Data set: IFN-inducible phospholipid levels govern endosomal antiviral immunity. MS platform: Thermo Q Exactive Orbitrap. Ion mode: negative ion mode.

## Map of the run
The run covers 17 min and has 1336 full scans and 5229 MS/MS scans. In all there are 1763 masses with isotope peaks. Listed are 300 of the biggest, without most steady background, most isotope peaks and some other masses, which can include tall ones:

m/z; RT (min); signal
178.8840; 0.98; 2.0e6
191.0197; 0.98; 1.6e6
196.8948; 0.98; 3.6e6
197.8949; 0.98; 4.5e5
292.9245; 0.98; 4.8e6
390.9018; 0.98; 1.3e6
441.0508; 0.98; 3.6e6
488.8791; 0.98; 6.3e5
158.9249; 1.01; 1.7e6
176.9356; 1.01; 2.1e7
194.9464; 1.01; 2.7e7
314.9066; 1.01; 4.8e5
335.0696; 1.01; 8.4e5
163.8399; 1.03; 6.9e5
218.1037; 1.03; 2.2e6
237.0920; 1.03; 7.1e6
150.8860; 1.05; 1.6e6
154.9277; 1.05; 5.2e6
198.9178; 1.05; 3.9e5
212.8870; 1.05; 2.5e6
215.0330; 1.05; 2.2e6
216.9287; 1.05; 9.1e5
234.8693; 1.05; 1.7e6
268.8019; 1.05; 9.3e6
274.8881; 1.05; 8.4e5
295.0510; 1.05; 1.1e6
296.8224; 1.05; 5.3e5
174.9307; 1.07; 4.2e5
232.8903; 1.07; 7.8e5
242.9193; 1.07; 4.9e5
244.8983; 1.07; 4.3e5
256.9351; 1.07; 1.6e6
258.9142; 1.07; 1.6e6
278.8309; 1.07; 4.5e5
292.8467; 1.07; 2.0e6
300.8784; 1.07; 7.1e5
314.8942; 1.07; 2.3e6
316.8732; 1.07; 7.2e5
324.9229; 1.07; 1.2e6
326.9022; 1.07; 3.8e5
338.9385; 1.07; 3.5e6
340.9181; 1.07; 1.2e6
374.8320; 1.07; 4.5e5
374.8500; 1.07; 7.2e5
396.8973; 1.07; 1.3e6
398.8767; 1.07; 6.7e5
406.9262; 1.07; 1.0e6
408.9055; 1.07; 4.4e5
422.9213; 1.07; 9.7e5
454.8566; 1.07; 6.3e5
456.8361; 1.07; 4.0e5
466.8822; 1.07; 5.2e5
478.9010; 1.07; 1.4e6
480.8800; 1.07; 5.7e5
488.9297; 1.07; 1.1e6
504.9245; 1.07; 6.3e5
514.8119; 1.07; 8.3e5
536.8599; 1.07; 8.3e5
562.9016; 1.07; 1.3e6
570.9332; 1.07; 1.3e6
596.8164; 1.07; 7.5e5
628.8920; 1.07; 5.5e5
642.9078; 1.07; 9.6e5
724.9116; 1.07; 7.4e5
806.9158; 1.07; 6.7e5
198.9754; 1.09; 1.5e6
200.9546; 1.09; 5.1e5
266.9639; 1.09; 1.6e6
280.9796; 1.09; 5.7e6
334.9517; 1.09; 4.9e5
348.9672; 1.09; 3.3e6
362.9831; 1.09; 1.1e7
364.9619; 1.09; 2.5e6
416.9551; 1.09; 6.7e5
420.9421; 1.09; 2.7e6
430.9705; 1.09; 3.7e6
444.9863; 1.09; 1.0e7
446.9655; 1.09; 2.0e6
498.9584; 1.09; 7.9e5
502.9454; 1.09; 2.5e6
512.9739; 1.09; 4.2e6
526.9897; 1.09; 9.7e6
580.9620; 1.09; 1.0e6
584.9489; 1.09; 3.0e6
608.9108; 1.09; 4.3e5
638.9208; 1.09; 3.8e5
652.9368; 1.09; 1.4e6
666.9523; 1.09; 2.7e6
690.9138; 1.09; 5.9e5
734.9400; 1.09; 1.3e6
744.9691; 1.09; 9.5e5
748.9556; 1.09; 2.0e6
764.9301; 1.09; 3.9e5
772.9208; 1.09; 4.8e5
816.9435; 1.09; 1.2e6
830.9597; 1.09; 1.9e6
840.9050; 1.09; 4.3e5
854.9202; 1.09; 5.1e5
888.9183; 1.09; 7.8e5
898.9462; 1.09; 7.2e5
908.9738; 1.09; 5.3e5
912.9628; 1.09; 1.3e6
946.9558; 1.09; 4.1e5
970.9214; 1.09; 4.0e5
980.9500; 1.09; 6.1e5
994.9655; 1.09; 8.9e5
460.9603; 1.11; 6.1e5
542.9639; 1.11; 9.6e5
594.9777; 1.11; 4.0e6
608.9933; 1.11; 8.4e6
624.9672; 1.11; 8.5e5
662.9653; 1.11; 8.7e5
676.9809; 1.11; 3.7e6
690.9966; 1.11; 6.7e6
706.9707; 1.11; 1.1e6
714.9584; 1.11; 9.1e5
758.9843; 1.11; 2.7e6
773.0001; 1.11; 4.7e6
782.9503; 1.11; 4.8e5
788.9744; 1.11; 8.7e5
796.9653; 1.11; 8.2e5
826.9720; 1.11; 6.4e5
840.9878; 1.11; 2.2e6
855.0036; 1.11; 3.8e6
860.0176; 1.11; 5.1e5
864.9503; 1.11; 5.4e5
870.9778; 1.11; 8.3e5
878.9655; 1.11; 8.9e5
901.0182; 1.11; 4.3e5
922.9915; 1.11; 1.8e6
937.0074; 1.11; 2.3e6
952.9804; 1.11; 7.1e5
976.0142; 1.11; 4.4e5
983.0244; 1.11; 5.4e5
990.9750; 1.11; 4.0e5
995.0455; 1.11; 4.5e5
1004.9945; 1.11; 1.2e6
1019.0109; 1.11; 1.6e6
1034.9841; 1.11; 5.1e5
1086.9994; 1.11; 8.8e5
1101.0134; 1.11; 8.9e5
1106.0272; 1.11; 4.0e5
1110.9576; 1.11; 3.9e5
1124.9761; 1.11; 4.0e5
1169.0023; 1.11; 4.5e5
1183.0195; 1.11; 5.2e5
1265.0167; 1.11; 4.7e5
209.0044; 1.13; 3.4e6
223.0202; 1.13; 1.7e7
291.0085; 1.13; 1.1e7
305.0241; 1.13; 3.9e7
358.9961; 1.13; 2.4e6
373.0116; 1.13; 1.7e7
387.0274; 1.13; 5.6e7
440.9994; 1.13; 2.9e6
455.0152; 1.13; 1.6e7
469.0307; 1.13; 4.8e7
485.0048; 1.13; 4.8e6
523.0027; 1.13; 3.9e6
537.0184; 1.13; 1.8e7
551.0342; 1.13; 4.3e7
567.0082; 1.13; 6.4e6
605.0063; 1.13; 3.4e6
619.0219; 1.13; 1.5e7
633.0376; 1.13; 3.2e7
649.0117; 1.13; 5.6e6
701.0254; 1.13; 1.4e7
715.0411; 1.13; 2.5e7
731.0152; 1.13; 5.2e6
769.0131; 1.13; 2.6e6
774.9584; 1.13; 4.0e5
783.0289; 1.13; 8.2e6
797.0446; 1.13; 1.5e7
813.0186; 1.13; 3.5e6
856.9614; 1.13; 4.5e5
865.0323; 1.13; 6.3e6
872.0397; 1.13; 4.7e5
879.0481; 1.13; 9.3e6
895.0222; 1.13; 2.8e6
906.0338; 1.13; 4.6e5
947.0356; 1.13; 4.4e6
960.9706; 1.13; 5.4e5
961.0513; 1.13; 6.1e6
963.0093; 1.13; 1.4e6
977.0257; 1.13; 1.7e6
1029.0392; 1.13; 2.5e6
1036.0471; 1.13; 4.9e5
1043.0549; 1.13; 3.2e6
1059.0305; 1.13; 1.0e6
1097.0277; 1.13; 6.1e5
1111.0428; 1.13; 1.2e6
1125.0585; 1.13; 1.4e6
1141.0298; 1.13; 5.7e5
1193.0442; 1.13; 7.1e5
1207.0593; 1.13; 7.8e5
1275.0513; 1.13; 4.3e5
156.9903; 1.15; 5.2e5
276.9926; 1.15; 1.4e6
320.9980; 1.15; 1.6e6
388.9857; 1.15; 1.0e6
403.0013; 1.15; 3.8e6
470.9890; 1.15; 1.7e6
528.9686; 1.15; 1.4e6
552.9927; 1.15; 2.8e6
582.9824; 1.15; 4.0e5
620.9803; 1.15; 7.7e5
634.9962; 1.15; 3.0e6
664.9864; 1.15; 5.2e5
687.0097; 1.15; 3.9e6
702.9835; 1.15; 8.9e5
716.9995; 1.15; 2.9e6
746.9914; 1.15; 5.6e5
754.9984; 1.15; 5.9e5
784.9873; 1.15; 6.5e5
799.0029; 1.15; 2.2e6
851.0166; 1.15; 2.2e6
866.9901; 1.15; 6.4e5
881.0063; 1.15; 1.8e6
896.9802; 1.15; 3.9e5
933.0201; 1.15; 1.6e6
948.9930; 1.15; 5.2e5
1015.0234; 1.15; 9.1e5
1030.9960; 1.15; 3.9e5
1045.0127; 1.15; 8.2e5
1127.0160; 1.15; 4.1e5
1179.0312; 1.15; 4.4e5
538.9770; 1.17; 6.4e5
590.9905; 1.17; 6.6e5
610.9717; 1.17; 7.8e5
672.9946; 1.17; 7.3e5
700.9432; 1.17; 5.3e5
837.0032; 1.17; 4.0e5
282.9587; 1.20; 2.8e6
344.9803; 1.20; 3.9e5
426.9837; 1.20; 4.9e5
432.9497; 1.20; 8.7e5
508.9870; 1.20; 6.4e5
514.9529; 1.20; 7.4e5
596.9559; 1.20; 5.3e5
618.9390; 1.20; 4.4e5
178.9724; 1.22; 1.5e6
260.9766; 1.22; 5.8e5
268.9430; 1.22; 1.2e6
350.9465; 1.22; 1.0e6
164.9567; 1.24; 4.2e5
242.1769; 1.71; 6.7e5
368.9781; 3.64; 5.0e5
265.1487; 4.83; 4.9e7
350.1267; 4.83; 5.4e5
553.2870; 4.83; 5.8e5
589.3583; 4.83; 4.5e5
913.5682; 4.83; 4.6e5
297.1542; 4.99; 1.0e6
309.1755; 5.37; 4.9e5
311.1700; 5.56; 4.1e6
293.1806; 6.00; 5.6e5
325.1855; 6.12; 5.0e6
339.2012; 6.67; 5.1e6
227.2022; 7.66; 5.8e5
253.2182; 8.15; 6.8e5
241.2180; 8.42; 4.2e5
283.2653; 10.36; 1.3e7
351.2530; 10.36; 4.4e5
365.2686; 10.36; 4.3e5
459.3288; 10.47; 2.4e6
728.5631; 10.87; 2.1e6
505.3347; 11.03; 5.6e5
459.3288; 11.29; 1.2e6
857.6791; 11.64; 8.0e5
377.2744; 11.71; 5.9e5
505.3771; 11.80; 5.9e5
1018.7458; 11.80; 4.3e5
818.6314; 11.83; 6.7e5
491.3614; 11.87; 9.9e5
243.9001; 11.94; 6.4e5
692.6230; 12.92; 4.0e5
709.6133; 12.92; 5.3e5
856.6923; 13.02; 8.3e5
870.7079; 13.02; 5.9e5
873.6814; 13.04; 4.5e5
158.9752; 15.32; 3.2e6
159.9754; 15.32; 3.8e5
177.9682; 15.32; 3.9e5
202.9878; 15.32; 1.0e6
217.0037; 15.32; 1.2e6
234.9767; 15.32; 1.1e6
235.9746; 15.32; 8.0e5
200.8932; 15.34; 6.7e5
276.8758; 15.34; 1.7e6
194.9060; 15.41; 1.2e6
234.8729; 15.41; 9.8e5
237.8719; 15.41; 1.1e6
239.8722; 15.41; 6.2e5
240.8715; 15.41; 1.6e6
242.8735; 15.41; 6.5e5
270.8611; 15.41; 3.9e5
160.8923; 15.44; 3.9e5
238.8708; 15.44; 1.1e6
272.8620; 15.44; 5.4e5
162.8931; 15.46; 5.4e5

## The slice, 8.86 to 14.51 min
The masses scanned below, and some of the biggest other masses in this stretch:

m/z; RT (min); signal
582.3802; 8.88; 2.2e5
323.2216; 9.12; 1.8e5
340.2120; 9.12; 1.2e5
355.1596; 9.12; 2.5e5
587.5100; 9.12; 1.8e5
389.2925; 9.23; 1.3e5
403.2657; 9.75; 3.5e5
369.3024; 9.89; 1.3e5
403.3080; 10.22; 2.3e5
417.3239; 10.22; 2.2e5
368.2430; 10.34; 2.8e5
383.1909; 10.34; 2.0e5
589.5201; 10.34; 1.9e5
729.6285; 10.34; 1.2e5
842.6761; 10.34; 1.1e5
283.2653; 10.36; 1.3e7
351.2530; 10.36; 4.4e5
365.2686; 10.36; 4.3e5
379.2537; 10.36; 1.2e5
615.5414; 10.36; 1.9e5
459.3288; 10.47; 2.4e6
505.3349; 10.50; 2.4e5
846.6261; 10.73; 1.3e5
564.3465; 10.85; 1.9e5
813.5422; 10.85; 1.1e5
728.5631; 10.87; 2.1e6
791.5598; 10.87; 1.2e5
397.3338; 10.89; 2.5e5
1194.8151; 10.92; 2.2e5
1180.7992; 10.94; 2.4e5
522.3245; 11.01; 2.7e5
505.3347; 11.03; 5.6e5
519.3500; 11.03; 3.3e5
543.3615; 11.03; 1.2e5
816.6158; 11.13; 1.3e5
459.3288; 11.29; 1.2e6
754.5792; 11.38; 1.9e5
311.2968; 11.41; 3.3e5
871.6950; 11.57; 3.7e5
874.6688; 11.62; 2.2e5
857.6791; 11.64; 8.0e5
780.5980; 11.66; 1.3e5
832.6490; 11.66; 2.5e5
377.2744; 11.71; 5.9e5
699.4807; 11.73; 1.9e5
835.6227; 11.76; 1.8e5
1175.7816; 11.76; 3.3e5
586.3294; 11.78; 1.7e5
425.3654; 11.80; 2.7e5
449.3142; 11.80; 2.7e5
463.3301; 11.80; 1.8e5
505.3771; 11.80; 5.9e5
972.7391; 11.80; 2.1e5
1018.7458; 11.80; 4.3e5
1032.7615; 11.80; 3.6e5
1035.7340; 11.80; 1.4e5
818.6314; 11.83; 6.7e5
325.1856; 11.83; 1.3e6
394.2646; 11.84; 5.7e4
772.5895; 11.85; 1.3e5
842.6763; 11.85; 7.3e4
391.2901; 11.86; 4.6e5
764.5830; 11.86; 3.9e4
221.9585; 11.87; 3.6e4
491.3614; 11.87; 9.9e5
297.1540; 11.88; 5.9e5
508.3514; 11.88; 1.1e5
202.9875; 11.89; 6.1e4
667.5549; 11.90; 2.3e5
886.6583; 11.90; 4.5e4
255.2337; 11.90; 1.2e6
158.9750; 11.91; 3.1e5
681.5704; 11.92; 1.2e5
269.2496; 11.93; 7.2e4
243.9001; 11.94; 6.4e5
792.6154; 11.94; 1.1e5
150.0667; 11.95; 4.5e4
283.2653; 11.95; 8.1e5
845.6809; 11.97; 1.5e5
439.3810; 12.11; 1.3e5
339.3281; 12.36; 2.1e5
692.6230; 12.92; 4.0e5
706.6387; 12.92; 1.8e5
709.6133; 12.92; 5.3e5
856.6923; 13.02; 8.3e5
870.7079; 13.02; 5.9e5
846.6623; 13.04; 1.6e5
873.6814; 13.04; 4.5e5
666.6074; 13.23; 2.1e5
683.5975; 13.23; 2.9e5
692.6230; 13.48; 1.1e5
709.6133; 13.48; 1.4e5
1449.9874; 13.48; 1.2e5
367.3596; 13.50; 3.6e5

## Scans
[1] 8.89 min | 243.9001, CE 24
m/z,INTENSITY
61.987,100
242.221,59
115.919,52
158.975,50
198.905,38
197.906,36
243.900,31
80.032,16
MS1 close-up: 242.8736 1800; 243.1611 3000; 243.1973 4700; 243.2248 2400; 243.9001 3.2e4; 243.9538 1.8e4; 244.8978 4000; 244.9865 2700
Likely inorganic or metal-containing ion.

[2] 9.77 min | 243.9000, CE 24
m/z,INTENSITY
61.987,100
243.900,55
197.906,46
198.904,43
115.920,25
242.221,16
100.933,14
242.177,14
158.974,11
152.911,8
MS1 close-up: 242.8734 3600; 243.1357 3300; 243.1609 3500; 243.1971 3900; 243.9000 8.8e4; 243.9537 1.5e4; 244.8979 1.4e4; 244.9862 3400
Likely inorganic or metal-containing ion.

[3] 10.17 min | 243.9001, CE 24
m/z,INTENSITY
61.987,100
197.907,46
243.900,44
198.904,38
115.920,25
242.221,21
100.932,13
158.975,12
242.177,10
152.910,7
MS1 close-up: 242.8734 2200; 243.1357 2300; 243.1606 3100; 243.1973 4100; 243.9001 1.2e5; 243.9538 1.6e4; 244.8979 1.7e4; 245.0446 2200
Likely inorganic or metal-containing ion.

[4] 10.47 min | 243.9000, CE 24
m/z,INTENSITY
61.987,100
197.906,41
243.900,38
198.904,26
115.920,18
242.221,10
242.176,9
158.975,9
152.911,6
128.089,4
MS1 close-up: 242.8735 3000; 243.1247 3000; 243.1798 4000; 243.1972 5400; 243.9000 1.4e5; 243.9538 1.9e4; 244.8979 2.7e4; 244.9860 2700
Likely inorganic or metal-containing ion.

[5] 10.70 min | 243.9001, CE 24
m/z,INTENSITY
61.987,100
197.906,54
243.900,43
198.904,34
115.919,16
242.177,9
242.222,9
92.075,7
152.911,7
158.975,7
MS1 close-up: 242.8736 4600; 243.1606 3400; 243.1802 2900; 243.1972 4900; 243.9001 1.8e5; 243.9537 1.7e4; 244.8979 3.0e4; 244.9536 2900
Likely inorganic or metal-containing ion.

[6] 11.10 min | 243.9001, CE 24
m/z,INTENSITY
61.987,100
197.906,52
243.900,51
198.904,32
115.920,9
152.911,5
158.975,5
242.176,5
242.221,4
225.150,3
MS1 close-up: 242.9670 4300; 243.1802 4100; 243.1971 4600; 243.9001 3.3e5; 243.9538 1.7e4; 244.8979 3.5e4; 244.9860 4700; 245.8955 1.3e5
Likely inorganic or metal-containing ion.

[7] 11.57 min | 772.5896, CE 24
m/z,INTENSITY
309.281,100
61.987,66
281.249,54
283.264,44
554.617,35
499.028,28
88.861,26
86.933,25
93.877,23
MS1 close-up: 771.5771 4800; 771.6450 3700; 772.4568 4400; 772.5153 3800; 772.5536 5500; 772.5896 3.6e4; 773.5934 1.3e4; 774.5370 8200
Composition C43H83NO8P-; not identified further. Class: Glycerophospholipids.
Peak formulas, by exact mass: 309.281: C20H37O2-; 283.264: C18H35O2-; 281.249: C18H33O2-

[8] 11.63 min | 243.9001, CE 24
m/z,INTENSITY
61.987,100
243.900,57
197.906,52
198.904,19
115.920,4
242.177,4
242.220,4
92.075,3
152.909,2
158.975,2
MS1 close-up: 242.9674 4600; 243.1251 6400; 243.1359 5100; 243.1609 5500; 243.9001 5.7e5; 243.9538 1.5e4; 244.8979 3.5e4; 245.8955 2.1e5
Likely inorganic or metal-containing ion.

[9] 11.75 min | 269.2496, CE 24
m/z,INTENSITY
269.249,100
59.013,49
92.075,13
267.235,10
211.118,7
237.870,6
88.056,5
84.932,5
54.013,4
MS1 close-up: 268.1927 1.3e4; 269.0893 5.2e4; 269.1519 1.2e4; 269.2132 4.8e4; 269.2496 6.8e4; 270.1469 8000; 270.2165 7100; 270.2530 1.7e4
Composition C17H33O2-; not identified further. Class: Fatty Acyls.
Peak formulas, by exact mass: 269.249: C17H33O2- precursor; 59.013: C2H3O2-

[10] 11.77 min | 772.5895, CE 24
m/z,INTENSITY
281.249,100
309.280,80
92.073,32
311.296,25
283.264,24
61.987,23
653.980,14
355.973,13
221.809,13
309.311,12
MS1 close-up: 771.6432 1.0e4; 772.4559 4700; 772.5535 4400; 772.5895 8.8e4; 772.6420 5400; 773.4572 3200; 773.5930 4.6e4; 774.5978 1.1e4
Composition C43H83NO8P-; not identified further. Class: Glycerophospholipids.
Peak formulas, by exact mass: 311.296: C20H39O2-; 309.280: C20H37O2-; 283.264: C18H35O2-; 281.249: C18H33O2-; 92.073: C3H10NO2-

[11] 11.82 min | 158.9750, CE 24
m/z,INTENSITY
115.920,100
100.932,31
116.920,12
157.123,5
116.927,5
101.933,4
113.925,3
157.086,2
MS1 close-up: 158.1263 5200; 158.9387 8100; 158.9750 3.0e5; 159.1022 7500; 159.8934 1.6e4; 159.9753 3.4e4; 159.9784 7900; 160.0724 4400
Likely inorganic or metal-containing ion.

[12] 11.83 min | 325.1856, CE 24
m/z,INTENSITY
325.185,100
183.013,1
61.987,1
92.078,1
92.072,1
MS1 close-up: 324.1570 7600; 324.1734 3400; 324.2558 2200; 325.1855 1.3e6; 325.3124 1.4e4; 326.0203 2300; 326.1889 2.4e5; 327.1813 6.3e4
Composition C18H29O3S-; not identified further. This scan alone may not settle the call.

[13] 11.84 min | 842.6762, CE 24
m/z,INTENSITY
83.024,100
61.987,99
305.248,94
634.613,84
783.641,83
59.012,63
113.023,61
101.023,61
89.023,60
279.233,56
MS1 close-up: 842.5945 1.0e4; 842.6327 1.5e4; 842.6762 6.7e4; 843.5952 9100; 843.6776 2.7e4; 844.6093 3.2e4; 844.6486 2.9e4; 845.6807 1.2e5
Best ion formula, uncertain: C48H92NO10-.
Peak formulas, by exact mass: 783.641: C46H87O9- loss of C2H5NO; 634.613: C41H80NO3-; 305.248: C20H33O2-; 279.233: C18H31O2-; 101.023: C4H5O3-; 89.023: C3H5O3-; 59.012: C2H3O2-

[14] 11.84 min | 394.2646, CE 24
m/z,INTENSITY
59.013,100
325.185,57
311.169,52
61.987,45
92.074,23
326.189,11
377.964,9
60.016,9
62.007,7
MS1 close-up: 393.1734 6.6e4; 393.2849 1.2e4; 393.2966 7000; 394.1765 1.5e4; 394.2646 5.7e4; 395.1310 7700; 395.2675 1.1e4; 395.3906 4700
Tentative formulas, best first: C19H40NO5S-, score 0.18.

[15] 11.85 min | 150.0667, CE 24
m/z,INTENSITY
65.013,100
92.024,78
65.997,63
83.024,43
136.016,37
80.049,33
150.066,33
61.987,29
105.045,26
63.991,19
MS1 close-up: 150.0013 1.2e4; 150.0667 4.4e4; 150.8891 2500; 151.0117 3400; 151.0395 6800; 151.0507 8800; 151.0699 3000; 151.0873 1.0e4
Tentative formulas, best first: C7H8N3O-, score 0.59. If C7H8N3O-: assigned ions: 92.024 C4H2N3-, 83.024 C3H3N2O-, 65.997 C3NO-, 65.013 C3HN2-. Neutral losses: CH3NO to 105.045.

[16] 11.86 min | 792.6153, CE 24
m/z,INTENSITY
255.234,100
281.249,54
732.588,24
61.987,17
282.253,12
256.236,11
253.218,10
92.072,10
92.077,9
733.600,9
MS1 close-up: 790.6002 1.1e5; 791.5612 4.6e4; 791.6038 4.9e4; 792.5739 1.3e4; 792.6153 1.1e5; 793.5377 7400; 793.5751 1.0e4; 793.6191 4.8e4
Composition C43H87NO9P-; not identified further. Class: Glycerophospholipids.
Peak formulas, by exact mass: 732.588: C41H83NO7P- loss of C2H4O2; 281.249: C18H33O2-; 255.234: C16H31O2-; 253.218: C16H29O2-; 92.072: C3H10NO2-

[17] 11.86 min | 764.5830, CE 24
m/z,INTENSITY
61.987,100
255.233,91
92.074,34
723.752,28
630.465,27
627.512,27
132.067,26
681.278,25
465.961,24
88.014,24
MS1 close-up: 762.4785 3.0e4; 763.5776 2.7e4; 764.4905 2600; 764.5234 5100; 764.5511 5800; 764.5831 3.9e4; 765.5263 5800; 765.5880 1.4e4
Best ion formula, uncertain: C41H83NO9P-. This scan alone may not settle the call.

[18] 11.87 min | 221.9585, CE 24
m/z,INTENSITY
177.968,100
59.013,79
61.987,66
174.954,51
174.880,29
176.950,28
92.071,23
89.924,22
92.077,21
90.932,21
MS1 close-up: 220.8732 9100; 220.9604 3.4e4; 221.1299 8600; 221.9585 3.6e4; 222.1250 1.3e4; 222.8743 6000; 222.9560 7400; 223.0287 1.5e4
Likely inorganic or metal-containing ion.

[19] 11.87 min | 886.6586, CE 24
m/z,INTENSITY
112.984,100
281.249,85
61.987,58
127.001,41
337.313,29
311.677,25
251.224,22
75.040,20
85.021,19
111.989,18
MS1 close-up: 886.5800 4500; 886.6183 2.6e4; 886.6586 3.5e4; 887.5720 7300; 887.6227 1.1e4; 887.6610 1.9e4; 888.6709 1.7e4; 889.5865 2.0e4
Best ion formula, uncertain: C49H93NO10P-.
Peak formulas, by exact mass: 337.313: C22H41O2-; 281.249: C18H33O2-

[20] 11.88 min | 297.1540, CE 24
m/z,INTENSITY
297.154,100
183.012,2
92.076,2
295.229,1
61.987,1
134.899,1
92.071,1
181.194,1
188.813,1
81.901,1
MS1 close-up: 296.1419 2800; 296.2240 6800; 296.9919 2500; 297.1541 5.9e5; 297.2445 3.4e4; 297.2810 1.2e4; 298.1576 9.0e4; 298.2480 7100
Composition C16H25O3S-; not identified further. This scan alone may not settle the call.

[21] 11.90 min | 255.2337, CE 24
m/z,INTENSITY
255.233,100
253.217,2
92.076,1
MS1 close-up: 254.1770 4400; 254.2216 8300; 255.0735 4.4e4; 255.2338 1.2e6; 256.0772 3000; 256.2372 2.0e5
Best ion formula, uncertain: C16H31O2-. Possibly formed in the source.

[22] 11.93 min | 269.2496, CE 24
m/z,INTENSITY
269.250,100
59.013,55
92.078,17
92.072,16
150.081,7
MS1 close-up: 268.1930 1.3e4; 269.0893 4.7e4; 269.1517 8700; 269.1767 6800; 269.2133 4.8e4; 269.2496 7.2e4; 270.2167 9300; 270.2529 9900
Best ion formula, uncertain: C17H33O2-. The spectrum may be mixed.
Peak formulas, by exact mass: 269.250: C17H33O2- precursor; 59.013: C2H3O2-

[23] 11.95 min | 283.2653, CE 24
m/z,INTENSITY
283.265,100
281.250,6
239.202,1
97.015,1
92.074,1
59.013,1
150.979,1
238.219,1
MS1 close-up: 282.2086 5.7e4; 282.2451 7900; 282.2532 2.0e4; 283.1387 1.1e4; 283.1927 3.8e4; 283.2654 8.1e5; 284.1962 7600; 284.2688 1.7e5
Composition C18H35O2-; not identified further. Possibly formed in the source.

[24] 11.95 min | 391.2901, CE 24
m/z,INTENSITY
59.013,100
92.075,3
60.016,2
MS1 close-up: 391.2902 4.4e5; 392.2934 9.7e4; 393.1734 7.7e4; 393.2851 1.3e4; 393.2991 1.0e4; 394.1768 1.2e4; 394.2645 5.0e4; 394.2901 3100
Tentative formulas, best first: C21H43O4S-, score 0.25.

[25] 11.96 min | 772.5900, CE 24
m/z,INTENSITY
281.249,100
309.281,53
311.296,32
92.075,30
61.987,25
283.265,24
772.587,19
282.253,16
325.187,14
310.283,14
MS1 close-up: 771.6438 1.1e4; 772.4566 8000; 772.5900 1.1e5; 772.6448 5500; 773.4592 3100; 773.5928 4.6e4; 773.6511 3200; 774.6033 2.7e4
Composition C43H83NO8P-; not identified further.
Peak formulas, by exact mass: 772.587: C43H83NO8P- precursor; 311.296: C20H39O2-; 309.281: C20H37O2-; 283.265: C18H35O2-; 281.249: C18H33O2-

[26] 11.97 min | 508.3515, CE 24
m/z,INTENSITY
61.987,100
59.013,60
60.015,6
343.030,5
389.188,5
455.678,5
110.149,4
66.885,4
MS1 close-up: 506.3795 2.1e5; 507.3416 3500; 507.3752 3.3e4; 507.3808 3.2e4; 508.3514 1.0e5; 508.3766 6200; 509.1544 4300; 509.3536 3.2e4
Tentative formulas, best first: C25H50NO9-, score 0.30.

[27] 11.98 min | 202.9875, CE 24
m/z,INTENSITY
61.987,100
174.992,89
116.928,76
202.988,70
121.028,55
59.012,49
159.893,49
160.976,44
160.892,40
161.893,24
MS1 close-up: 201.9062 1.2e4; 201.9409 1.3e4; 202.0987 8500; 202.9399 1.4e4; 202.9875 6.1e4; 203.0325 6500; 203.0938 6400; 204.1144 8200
Neutral losses: CO to 174.992, C2H2O to 160.976.

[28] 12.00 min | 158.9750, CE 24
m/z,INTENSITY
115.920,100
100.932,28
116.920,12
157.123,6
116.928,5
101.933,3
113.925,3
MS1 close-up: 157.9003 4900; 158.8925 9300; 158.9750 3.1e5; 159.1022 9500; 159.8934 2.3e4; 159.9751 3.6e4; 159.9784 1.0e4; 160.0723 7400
Likely inorganic or metal-containing ion.

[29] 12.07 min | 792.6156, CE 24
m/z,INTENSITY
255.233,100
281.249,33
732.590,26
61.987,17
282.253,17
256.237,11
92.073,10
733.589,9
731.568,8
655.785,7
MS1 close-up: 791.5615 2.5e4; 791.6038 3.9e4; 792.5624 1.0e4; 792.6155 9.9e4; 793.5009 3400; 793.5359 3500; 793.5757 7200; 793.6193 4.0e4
Composition C43H87NO9P-; not identified further. Class: Glycerophospholipids.
Peak formulas, by exact mass: 732.590: C41H83NO7P- loss of C2H4O2; 731.568: C41H80O8P- loss of C2H7NO; 281.249: C18H33O2-; 255.233: C16H31O2-; 92.073: C3H10NO2-

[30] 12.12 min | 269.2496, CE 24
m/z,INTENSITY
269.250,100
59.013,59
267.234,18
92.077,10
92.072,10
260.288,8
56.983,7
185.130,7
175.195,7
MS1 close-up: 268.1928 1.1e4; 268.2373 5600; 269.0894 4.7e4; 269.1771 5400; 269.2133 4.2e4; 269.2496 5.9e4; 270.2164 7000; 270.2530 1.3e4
Ion C17H33O2-, likely [M-H]- of C17H34O2; structure open. The spectrum may be mixed.

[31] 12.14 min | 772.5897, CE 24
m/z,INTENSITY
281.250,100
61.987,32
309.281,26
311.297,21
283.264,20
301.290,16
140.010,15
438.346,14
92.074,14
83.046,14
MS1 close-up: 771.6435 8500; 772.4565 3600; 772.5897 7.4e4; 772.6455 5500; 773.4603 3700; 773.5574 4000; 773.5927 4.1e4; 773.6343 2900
Best ion formula, uncertain: C43H83NO8P-. Class: Glycerophospholipids.
Peak formulas, by exact mass: 311.297: C20H39O2-; 309.281: C20H37O2-; 301.290: C22H37-; 283.264: C18H35O2-; 281.250: C18H33O2-

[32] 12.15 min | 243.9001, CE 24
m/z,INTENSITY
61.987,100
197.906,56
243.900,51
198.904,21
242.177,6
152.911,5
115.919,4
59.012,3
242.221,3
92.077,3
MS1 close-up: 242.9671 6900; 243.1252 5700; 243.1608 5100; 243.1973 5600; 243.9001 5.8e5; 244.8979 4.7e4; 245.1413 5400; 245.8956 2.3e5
Likely inorganic or metal-containing ion.

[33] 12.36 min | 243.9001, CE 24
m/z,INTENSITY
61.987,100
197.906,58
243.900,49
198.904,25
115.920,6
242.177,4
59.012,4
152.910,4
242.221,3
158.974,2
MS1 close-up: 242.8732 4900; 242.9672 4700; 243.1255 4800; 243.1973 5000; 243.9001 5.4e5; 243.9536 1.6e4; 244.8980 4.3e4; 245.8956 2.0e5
Likely inorganic or metal-containing ion.

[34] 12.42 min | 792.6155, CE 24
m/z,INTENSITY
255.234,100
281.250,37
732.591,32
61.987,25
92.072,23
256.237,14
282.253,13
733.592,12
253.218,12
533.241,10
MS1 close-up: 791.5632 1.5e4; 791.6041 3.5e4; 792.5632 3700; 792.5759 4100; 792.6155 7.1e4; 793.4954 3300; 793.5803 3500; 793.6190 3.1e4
Composition C43H87NO9P-; not identified further. Class: Glycerophospholipids.
Peak formulas, by exact mass: 732.591: C41H83NO7P- loss of C2H4O2; 281.250: C18H33O2-; 255.234: C16H31O2-; 253.218: C16H29O2-; 92.072: C3H10NO2-

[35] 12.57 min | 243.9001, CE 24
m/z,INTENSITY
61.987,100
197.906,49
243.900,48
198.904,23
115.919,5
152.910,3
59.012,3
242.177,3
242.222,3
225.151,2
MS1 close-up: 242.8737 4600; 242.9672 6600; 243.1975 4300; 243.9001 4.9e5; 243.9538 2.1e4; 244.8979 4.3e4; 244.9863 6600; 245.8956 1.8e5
Likely inorganic or metal-containing ion.

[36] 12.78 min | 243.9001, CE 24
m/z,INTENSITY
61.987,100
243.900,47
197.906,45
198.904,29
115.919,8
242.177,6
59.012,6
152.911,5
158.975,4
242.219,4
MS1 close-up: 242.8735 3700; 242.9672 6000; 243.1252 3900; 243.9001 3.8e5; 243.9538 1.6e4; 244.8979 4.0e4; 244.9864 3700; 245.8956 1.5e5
Likely inorganic or metal-containing ion.

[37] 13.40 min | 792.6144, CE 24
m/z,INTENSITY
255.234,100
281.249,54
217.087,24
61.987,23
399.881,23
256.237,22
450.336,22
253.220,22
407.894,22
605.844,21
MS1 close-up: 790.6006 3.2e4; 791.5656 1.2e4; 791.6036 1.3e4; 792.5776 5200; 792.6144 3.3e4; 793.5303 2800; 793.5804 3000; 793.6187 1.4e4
Best ion formula, uncertain: C43H87NO9P-.
Peak formulas, by exact mass: 450.336: C23H49NO5P-; 281.249: C18H33O2-; 255.234: C16H31O2-; 253.220: C16H29O2-

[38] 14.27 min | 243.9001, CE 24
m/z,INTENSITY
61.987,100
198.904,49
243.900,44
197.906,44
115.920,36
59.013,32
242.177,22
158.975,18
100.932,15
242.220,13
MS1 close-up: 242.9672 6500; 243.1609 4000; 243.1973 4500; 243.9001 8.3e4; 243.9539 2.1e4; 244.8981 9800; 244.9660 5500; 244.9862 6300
Likely inorganic or metal-containing ion.

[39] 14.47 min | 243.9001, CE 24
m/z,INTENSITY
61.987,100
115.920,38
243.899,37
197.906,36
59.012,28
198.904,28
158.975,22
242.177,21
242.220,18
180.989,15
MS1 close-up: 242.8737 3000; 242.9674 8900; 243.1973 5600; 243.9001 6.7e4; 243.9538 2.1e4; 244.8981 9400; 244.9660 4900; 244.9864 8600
Likely inorganic or metal-containing ion.

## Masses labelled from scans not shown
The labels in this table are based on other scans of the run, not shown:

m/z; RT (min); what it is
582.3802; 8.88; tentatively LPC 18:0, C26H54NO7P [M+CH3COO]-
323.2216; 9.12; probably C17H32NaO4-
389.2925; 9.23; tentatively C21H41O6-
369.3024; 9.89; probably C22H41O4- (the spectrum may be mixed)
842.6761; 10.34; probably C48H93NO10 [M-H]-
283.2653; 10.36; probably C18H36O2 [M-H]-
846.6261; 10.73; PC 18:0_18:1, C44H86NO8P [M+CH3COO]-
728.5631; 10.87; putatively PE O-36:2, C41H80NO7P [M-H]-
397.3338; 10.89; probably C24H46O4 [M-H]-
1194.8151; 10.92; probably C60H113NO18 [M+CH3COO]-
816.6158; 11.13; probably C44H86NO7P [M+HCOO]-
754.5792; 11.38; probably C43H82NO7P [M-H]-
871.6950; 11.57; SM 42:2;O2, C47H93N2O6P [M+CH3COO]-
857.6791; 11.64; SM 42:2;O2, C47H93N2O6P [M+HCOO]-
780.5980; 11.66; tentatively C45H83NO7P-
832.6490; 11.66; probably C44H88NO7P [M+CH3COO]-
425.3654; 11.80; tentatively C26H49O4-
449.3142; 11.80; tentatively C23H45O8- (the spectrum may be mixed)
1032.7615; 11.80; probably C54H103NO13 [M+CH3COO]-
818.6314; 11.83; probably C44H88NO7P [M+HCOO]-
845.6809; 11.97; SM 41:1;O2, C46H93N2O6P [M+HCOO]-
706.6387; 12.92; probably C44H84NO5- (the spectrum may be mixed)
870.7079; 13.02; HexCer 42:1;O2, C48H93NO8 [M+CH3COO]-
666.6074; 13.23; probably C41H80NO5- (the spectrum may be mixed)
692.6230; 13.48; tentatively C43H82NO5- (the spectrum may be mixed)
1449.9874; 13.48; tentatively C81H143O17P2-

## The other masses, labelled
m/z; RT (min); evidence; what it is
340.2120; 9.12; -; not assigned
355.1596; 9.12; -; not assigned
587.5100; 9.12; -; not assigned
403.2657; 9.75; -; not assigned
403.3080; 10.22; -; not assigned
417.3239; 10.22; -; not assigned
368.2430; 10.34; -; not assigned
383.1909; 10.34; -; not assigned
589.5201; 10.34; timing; probably [2M+Na-2H]- of the molecule that gives 283.2653 (C18H36O2)
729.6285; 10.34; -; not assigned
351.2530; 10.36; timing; probably [M-H+HCOONa]- of the molecule that gives 283.2653 (C18H36O2)
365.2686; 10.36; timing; probably [M-H+CH3COONa]- of the molecule that gives 283.2653 (C18H36O2)
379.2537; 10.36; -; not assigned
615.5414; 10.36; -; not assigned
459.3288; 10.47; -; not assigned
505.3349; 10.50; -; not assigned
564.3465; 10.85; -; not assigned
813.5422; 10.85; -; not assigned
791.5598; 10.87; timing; probably [M+NO3]- of the molecule that gives 728.5631 (putatively PE O-36:2)
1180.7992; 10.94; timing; probably [M+HCOO]- of the molecule that gives 1194.8151 (C60H113NO18)
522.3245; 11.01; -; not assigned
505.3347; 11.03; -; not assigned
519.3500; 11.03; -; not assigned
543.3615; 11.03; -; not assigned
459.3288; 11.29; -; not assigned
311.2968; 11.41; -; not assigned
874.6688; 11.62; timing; probably [M+NO3]- of the molecule that gives 857.6791 (SM 42:2;O2)
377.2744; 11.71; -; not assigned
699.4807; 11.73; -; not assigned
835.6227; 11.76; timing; probably [M+NO3]- of the molecule that gives 818.6314 (C44H88NO7P)
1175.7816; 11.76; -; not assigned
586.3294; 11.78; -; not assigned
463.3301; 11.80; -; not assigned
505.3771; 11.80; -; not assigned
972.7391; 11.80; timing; probably [M-H]- of the molecule that gives 1032.7615 (C54H103NO13)
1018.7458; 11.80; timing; probably [M+HCOO]- of the molecule that gives 1032.7615 (C54H103NO13)
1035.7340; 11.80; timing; probably [M+NO3]- of the molecule that gives 1032.7615 (C54H103NO13)
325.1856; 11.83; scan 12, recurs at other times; probably C18H29O3S- (perhaps background, or a peak's tail)
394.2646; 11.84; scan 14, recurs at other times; not assigned (perhaps background, or a peak's tail)
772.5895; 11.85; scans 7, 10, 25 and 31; C43H83NO8P-
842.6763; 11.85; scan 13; tentatively C48H92NO10-
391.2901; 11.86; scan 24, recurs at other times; not assigned (perhaps background, or a peak's tail)
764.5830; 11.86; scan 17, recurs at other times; tentatively C41H83NO9P- (perhaps background, or a peak's tail)
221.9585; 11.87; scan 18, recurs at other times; probably an inorganic or metal-containing ion (perhaps background, or a peak's tail)
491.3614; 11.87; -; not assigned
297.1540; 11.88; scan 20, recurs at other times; probably C16H25O3S- (perhaps background, or a peak's tail)
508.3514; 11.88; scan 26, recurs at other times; not assigned (perhaps background, or a peak's tail)
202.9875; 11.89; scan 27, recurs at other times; not assigned (perhaps background, or a peak's tail)
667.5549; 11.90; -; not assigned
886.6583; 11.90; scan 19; tentatively C49H93NO10P-
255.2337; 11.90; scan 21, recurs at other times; tentatively C16H31O2- (perhaps background, or a peak's tail)
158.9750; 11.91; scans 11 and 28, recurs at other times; probably an inorganic or metal-containing ion (perhaps background, or a peak's tail)
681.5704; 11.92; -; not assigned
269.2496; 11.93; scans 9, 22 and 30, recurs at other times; probably C17H34O2 [M-H]- (the spectrum may be mixed) (perhaps background, or a peak's tail)
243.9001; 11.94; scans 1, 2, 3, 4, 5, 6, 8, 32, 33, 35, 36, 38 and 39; probably an inorganic or metal-containing ion
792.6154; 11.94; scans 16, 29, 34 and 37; C43H87NO9P-
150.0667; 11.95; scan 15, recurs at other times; not assigned (perhaps background, or a peak's tail)
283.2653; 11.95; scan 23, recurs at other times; probably C18H35O2- (perhaps background, or a peak's tail)
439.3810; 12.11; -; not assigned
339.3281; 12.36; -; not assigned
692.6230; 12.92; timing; probably [M+HCOO]- of the molecule that gives 706.6387 (C42H81NO3)
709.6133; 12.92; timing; probably [M+NO3]- of the molecule that gives 706.6387 (C42H81NO3)
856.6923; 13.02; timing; probably [M+HCOO]- of the molecule that gives 870.7079 (HexCer 42:1;O2)
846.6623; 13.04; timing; probably [M+Cl]- of the molecule that gives 870.7079 (HexCer 42:1;O2)
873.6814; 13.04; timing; probably [M+NO3]- of the molecule that gives 870.7079 (HexCer 42:1;O2)
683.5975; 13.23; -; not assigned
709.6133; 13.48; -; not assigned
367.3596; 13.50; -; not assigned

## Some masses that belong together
- At 10.36 min, 4 masses probably come from one molecule, C18H36O2: 283.2653 [M-H]-, 351.2530 [M-H+HCOONa]-, 365.2686 [M-H+CH3COONa]- and 589.5201 [2M+Na-2H]-.
- At 10.87 min, 2 masses probably come from one molecule, putatively PE O-36:2 (C41H80NO7P): 728.5631 [M-H]- and 791.5598 [M+NO3]-.
- At 10.92 min, 2 masses probably come from one molecule, C60H113NO18: 1194.8151 [M+CH3COO]- and 1180.7992 [M+HCOO]-.
- At 11.64 min, 2 masses probably come from one molecule, SM 42:2;O2 (C47H93N2O6P): 857.6791 [M+HCOO]- and 874.6688 [M+NO3]-.
- At 11.80 min, 4 masses probably come from one molecule, C54H103NO13: 1032.7615 [M+CH3COO]-, 972.7391 [M-H]-, 1018.7458 [M+HCOO]- and 1035.7340 [M+NO3]-.
- At 11.83 min, 2 masses probably come from one molecule, C44H88NO7P: 818.6314 [M+HCOO]- and 835.6227 [M+NO3]-.
- At 12.92 min, 3 masses probably come from one molecule, C42H81NO3: 706.6387 [M+CH3COO]-, 692.6230 [M+HCOO]- and 709.6133 [M+NO3]-.
- At 13.02 min, 4 masses probably come from one molecule, HexCer 42:1;O2 (C48H93NO8): 870.7079 [M+CH3COO]-, 856.6923 [M+HCOO]-, 846.6623 [M+Cl]- and 873.6814 [M+NO3]-.